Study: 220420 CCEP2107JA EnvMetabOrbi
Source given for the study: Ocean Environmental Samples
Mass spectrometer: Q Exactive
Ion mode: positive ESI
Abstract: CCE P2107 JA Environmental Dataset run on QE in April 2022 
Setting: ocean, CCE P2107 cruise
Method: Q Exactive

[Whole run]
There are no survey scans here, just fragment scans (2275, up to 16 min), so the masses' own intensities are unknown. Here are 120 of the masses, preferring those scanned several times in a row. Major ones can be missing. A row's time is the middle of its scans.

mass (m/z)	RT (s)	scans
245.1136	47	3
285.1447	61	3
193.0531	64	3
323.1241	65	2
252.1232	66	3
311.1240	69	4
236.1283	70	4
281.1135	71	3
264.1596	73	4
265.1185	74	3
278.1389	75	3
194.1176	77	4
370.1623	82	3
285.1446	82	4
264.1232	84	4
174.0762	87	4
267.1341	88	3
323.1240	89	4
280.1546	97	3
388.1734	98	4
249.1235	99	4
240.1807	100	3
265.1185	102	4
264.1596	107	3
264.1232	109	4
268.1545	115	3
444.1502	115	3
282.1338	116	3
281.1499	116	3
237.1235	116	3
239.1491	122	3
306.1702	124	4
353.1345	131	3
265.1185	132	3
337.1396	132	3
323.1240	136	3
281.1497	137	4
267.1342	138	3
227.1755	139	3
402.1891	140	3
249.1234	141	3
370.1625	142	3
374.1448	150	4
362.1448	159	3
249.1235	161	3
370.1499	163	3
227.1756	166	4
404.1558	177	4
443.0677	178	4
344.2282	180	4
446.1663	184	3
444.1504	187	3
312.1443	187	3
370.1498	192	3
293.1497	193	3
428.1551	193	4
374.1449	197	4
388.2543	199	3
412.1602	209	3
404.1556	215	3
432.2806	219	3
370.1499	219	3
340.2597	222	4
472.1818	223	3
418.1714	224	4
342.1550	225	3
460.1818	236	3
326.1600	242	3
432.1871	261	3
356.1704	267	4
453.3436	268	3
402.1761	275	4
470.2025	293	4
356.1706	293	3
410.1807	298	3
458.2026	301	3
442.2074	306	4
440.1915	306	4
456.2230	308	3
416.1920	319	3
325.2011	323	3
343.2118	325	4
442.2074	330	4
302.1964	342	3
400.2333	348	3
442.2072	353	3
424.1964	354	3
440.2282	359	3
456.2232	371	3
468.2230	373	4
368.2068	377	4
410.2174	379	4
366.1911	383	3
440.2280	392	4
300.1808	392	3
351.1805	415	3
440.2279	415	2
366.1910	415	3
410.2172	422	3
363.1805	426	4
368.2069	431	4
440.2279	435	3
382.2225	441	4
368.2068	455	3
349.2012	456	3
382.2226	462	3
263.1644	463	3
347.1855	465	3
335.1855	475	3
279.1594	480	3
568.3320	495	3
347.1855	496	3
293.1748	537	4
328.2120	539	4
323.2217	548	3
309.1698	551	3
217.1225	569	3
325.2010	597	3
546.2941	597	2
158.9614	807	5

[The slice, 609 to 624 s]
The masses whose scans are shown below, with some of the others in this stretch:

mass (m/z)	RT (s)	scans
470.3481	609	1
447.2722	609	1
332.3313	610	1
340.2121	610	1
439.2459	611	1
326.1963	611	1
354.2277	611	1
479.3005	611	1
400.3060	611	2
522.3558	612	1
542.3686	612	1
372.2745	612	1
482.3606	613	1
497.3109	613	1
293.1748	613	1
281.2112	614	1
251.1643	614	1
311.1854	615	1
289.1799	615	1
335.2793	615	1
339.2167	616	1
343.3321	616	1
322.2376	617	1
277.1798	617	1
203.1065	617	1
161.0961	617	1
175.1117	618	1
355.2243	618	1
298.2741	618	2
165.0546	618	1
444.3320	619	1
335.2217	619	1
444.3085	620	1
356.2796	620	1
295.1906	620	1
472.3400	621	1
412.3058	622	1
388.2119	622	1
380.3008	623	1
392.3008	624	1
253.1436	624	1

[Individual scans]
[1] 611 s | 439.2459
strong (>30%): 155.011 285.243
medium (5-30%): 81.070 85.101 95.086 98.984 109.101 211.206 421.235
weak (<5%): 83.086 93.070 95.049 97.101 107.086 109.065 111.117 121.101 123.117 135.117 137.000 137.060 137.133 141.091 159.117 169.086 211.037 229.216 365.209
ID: Assigned ions: 285.243 C17H33O3+, 155.011 C3H8O5P+. The ion is C20H40O8P+. Confidence 0.97. Likely class: Glycerophospholipids.

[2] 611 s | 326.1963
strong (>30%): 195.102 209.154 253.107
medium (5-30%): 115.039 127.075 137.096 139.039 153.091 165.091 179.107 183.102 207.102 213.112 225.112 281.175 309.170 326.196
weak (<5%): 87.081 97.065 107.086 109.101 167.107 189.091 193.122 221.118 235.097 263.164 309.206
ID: Peaks explained: 253.107 C13H17O5+, 209.154 C13H21O2+, 195.102 C11H15O3+. Ion C17H28NO5+, likely [M+NH4]+ of C17H24O5; structure open. Confidence 0.87.

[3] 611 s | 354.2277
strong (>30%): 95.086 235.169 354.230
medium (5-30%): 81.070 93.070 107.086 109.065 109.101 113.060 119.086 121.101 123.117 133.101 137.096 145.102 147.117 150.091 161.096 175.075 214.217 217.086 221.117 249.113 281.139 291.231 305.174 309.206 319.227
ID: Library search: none. Tentative formulas, best first: C19H32NO5+, score 0.79. If C19H32NO5+: fragments: 235.169 C15H23O2+, 109.101 C8H13+, 107.086 C8H11+, 95.086 C7H11+, 93.070 C7H9+, 81.070 C6H9+. Precursor loses CH3NO to 309.206.

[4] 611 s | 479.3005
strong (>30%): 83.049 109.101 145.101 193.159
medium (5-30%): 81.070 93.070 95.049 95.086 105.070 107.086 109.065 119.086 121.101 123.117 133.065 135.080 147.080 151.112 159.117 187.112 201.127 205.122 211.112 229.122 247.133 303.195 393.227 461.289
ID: Assigned product ions: 193.159 C13H21O+, 145.101 C11H13+, 109.101 C8H13+, 83.049 C5H7O+. The ion is C27H43O7+. Confidence 1.00.

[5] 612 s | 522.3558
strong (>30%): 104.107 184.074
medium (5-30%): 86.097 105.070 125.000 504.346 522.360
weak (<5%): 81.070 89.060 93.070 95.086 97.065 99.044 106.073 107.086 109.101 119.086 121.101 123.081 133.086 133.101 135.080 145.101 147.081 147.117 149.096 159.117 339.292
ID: Fragment formulas: 184.074 C5H15NO4P+, 105.070 C8H9+, 104.107 C5H14NO+. Level 3: LPC 18:1 | C26H52NO7P | [M+H]+.

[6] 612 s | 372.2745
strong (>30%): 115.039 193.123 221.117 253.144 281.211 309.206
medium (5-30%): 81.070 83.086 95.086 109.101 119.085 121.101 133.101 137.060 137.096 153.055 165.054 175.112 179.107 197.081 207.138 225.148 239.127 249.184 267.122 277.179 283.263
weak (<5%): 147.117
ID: Assigned ions: 309.206 C18H29O4+, 281.211 C17H29O3+, 277.179 C17H25O3+, 193.123 C12H17O2+, 165.054 C9H9O3+, 115.039 C5H7O3+. Ion C20H38NO5+, likely [M+NH4]+ of C20H34O5; structure open. Confidence 0.92.

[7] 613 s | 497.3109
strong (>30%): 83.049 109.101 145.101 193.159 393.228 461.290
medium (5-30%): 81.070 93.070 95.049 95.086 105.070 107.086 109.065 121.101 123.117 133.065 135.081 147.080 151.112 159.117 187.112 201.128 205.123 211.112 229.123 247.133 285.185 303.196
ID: Fragments: 461.290 C27H41O6+, 393.228 C22H33O6+, 193.159 C13H21O+, 145.101 C11H13+, 109.101 C8H13+, 83.049 C5H7O+. The ion is C27H45O8+. Confidence 0.98.

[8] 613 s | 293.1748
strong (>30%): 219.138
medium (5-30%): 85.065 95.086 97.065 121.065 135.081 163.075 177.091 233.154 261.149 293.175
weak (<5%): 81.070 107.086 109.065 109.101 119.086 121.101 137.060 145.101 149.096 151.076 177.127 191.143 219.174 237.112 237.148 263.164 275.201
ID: Fragments: 261.149 C16H21O3+, 219.138 C14H19O2+, 121.065 C8H9O+, 97.065 C6H9O+. The ion is C17H25O4+. Confidence 1.00.

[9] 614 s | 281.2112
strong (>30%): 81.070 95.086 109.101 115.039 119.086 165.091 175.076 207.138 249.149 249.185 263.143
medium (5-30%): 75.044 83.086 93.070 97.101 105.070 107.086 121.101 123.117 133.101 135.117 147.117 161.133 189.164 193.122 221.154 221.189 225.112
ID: Fragments: 249.185 C16H25O2+, 165.091 C10H13O2+, 95.086 C7H11+, 81.070 C6H9+. The ion is C17H29O3+. Confidence 0.99.

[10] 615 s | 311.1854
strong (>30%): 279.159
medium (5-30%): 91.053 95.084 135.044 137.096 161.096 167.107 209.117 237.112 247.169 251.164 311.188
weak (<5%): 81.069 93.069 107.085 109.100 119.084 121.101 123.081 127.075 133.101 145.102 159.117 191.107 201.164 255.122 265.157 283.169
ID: Assigned ions: 279.159 C16H23O4+, 237.112 C13H17O4+, 209.117 C12H17O3+. Ion C17H27O5+, likely [M+H]+ of C17H26O5; structure open. Confidence 0.89.

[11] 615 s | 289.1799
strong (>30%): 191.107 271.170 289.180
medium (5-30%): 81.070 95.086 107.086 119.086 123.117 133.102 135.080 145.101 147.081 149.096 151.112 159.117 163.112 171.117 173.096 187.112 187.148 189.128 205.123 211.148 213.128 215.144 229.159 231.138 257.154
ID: Fragments: 271.170 C18H23O2+, 231.138 C15H19O2+, 229.159 C16H21O+, 191.107 C12H15O2+, 187.112 C13H15O+, 151.112 C10H15O+. The ion is C18H25O3+. Confidence 0.99.

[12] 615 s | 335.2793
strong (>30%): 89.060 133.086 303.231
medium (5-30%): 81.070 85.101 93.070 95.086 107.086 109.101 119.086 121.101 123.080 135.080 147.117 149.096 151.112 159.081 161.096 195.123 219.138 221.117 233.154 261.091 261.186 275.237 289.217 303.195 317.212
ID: Assigned product ions: 195.123 C8H19O5+, 135.080 C9H11O+, 119.086 C9H11+, 107.086 C8H11+, 95.086 C7H11+, 85.101 C6H13+. Ion C18H39O5+, likely [M+H]+ of C18H38O5; structure open. Confidence 0.97. Likely class: Organooxygen compounds.
Candidates for C18H38O5 [M+H]+, with the chance of each: 2-[2-[2-(2-decoxyethoxy)ethoxy]ethoxy]ethanol, CCCCCCCCCCOCCOCCOCCOCCO (18%) | something else (82%)

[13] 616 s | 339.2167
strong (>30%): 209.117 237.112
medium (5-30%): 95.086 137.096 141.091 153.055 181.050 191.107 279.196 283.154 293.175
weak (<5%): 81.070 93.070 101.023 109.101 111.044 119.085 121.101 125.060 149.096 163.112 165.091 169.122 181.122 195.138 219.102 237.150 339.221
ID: Fragments: 237.112 C13H17O4+, 209.117 C12H17O3+. Ion C19H31O5+, likely [M+H]+ of C19H30O5; structure open. Confidence 0.94. Likely class: Carboxylic acids and derivatives.

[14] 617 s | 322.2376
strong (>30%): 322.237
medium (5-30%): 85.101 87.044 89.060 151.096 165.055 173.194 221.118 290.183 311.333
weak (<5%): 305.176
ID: Peaks explained: 221.118 C13H17O3+, 87.044 C4H7O2+, 85.101 C6H13+. The ion is C19H32NO3+. Confidence 0.98.

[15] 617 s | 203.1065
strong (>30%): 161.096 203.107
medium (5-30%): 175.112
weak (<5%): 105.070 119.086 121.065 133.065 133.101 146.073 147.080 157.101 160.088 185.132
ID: Fragment formulas: 175.112 C12H15O+, 161.096 C11H13O+. The ion is C13H15O2+. Confidence 1.00.

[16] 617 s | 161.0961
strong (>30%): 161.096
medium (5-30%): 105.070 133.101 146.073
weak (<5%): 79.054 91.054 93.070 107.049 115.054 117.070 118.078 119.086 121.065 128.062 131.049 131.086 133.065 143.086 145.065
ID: Fragments: 133.101 C10H13+, 131.086 C10H11+, 105.070 C8H9+, 91.054 C7H7+. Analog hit: 4-Phenyl-3-buten-2-one | CC(=O)C=Cc1ccccc1 | [M+H]+ | delta +14.0157 | +CH2. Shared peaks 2, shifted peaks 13. Ion C11H13O+, neutral C11H12O. Probably one more CH2 (methylated form or homolog); the site is not known. The formula is firmer than the structure.

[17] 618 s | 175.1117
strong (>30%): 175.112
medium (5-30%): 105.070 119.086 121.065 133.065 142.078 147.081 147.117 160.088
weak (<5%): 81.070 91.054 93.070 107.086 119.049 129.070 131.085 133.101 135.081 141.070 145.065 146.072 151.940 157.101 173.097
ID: Fragments: 147.081 C10H11O+, 121.065 C8H9O+, 119.086 C9H11+, 105.070 C8H9+. The ion is C12H15O+. Confidence 1.00.

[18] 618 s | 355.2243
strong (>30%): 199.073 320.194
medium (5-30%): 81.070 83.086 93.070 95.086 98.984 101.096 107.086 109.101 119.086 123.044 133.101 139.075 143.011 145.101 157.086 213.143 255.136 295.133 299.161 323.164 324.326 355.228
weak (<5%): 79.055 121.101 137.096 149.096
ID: Best ion formula, uncertain: C16H36O6P+. A better scan would help confirm this. Some main peaks are unassigned, so the spectrum may be mixed.

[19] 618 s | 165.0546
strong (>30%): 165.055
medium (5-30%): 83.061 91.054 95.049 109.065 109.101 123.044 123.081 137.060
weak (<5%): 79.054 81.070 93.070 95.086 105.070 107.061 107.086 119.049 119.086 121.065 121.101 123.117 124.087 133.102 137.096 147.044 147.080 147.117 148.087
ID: Fragment formulas: 123.044 C7H7O2+, 95.049 C6H7O+. The ion is C9H9O3+. Confidence 1.00.

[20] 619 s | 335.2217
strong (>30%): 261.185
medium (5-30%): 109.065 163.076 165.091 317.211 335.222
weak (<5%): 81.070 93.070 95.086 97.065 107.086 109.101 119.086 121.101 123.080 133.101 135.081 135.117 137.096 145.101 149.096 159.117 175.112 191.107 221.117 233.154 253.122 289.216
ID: The ion is C20H31O4+. Confidence 1.00.

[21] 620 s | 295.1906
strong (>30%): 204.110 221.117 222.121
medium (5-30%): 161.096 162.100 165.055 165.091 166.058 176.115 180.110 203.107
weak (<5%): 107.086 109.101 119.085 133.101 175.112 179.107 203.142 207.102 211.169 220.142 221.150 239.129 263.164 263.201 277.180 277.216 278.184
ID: Fragment formulas: 221.117 C13H17O3+, 165.055 C9H9O3+, 161.096 C11H13O+. Ion C17H27O4+, likely [M+H]+ of C17H26O4; structure open. Some main peaks are unassigned, so the spectrum may be mixed.

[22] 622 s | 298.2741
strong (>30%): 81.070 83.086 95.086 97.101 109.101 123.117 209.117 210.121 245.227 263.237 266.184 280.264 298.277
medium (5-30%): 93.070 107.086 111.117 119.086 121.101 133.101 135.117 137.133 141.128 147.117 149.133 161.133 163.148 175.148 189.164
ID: Assigned product ions: 263.237 C18H31O+, 81.070 C6H9+. The ion is C18H36NO2+. Confidence 0.95.

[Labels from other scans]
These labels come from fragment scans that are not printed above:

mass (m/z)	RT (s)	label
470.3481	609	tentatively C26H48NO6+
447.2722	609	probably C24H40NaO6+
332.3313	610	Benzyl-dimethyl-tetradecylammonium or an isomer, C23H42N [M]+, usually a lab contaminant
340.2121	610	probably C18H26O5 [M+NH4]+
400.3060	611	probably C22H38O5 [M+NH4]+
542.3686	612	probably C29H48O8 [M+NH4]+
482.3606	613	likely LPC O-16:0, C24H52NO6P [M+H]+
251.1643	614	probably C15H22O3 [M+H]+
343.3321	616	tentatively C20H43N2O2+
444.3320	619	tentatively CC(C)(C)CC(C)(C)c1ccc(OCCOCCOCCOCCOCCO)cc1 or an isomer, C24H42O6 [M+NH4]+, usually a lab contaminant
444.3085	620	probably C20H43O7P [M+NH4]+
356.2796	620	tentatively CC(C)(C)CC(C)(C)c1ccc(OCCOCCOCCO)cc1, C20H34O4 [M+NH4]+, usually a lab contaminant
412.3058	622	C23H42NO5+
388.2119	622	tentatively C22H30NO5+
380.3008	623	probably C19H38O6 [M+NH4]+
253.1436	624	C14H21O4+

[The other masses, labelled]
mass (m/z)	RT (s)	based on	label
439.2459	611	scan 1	C20H40O8P+
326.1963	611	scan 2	probably C17H24O5 [M+NH4]+
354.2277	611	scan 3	unlabelled
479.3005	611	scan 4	C27H43O7+
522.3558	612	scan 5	LPC 18:1, C26H52NO7P [M+H]+
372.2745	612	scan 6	probably C20H34O5 [M+NH4]+
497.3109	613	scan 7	C27H45O8+
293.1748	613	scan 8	C17H25O4+
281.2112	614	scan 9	C17H29O3+
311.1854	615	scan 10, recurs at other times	probably C17H26O5 [M+H]+ (perhaps background, or a peak's tail)
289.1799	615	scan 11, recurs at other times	C18H25O3+ (perhaps background, or a peak's tail)
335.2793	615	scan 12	probably C18H38O5 [M+H]+
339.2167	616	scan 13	probably C19H30O5 [M+H]+
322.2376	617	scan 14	C19H32NO3+
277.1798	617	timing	probably [M+H-H2O]+ of the molecule that gives 295.1906 (C17H26O4)
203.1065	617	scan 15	C13H15O2+
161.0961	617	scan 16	probably C11H12O [M+H]+
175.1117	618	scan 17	C12H15O+
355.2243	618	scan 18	tentatively C16H36O6P+ (the spectrum may be mixed)
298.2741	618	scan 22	C18H36NO2+
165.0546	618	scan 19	C9H9O3+
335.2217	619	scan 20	C20H31O4+
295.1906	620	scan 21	probably C17H26O4 [M+H]+ (the spectrum may be mixed)
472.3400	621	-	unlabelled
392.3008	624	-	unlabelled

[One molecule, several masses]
- At 620 s, 2 masses probably come from one molecule, C17H26O4: 295.1906 [M+H]+ and 277.1798 [M+H-H2O]+.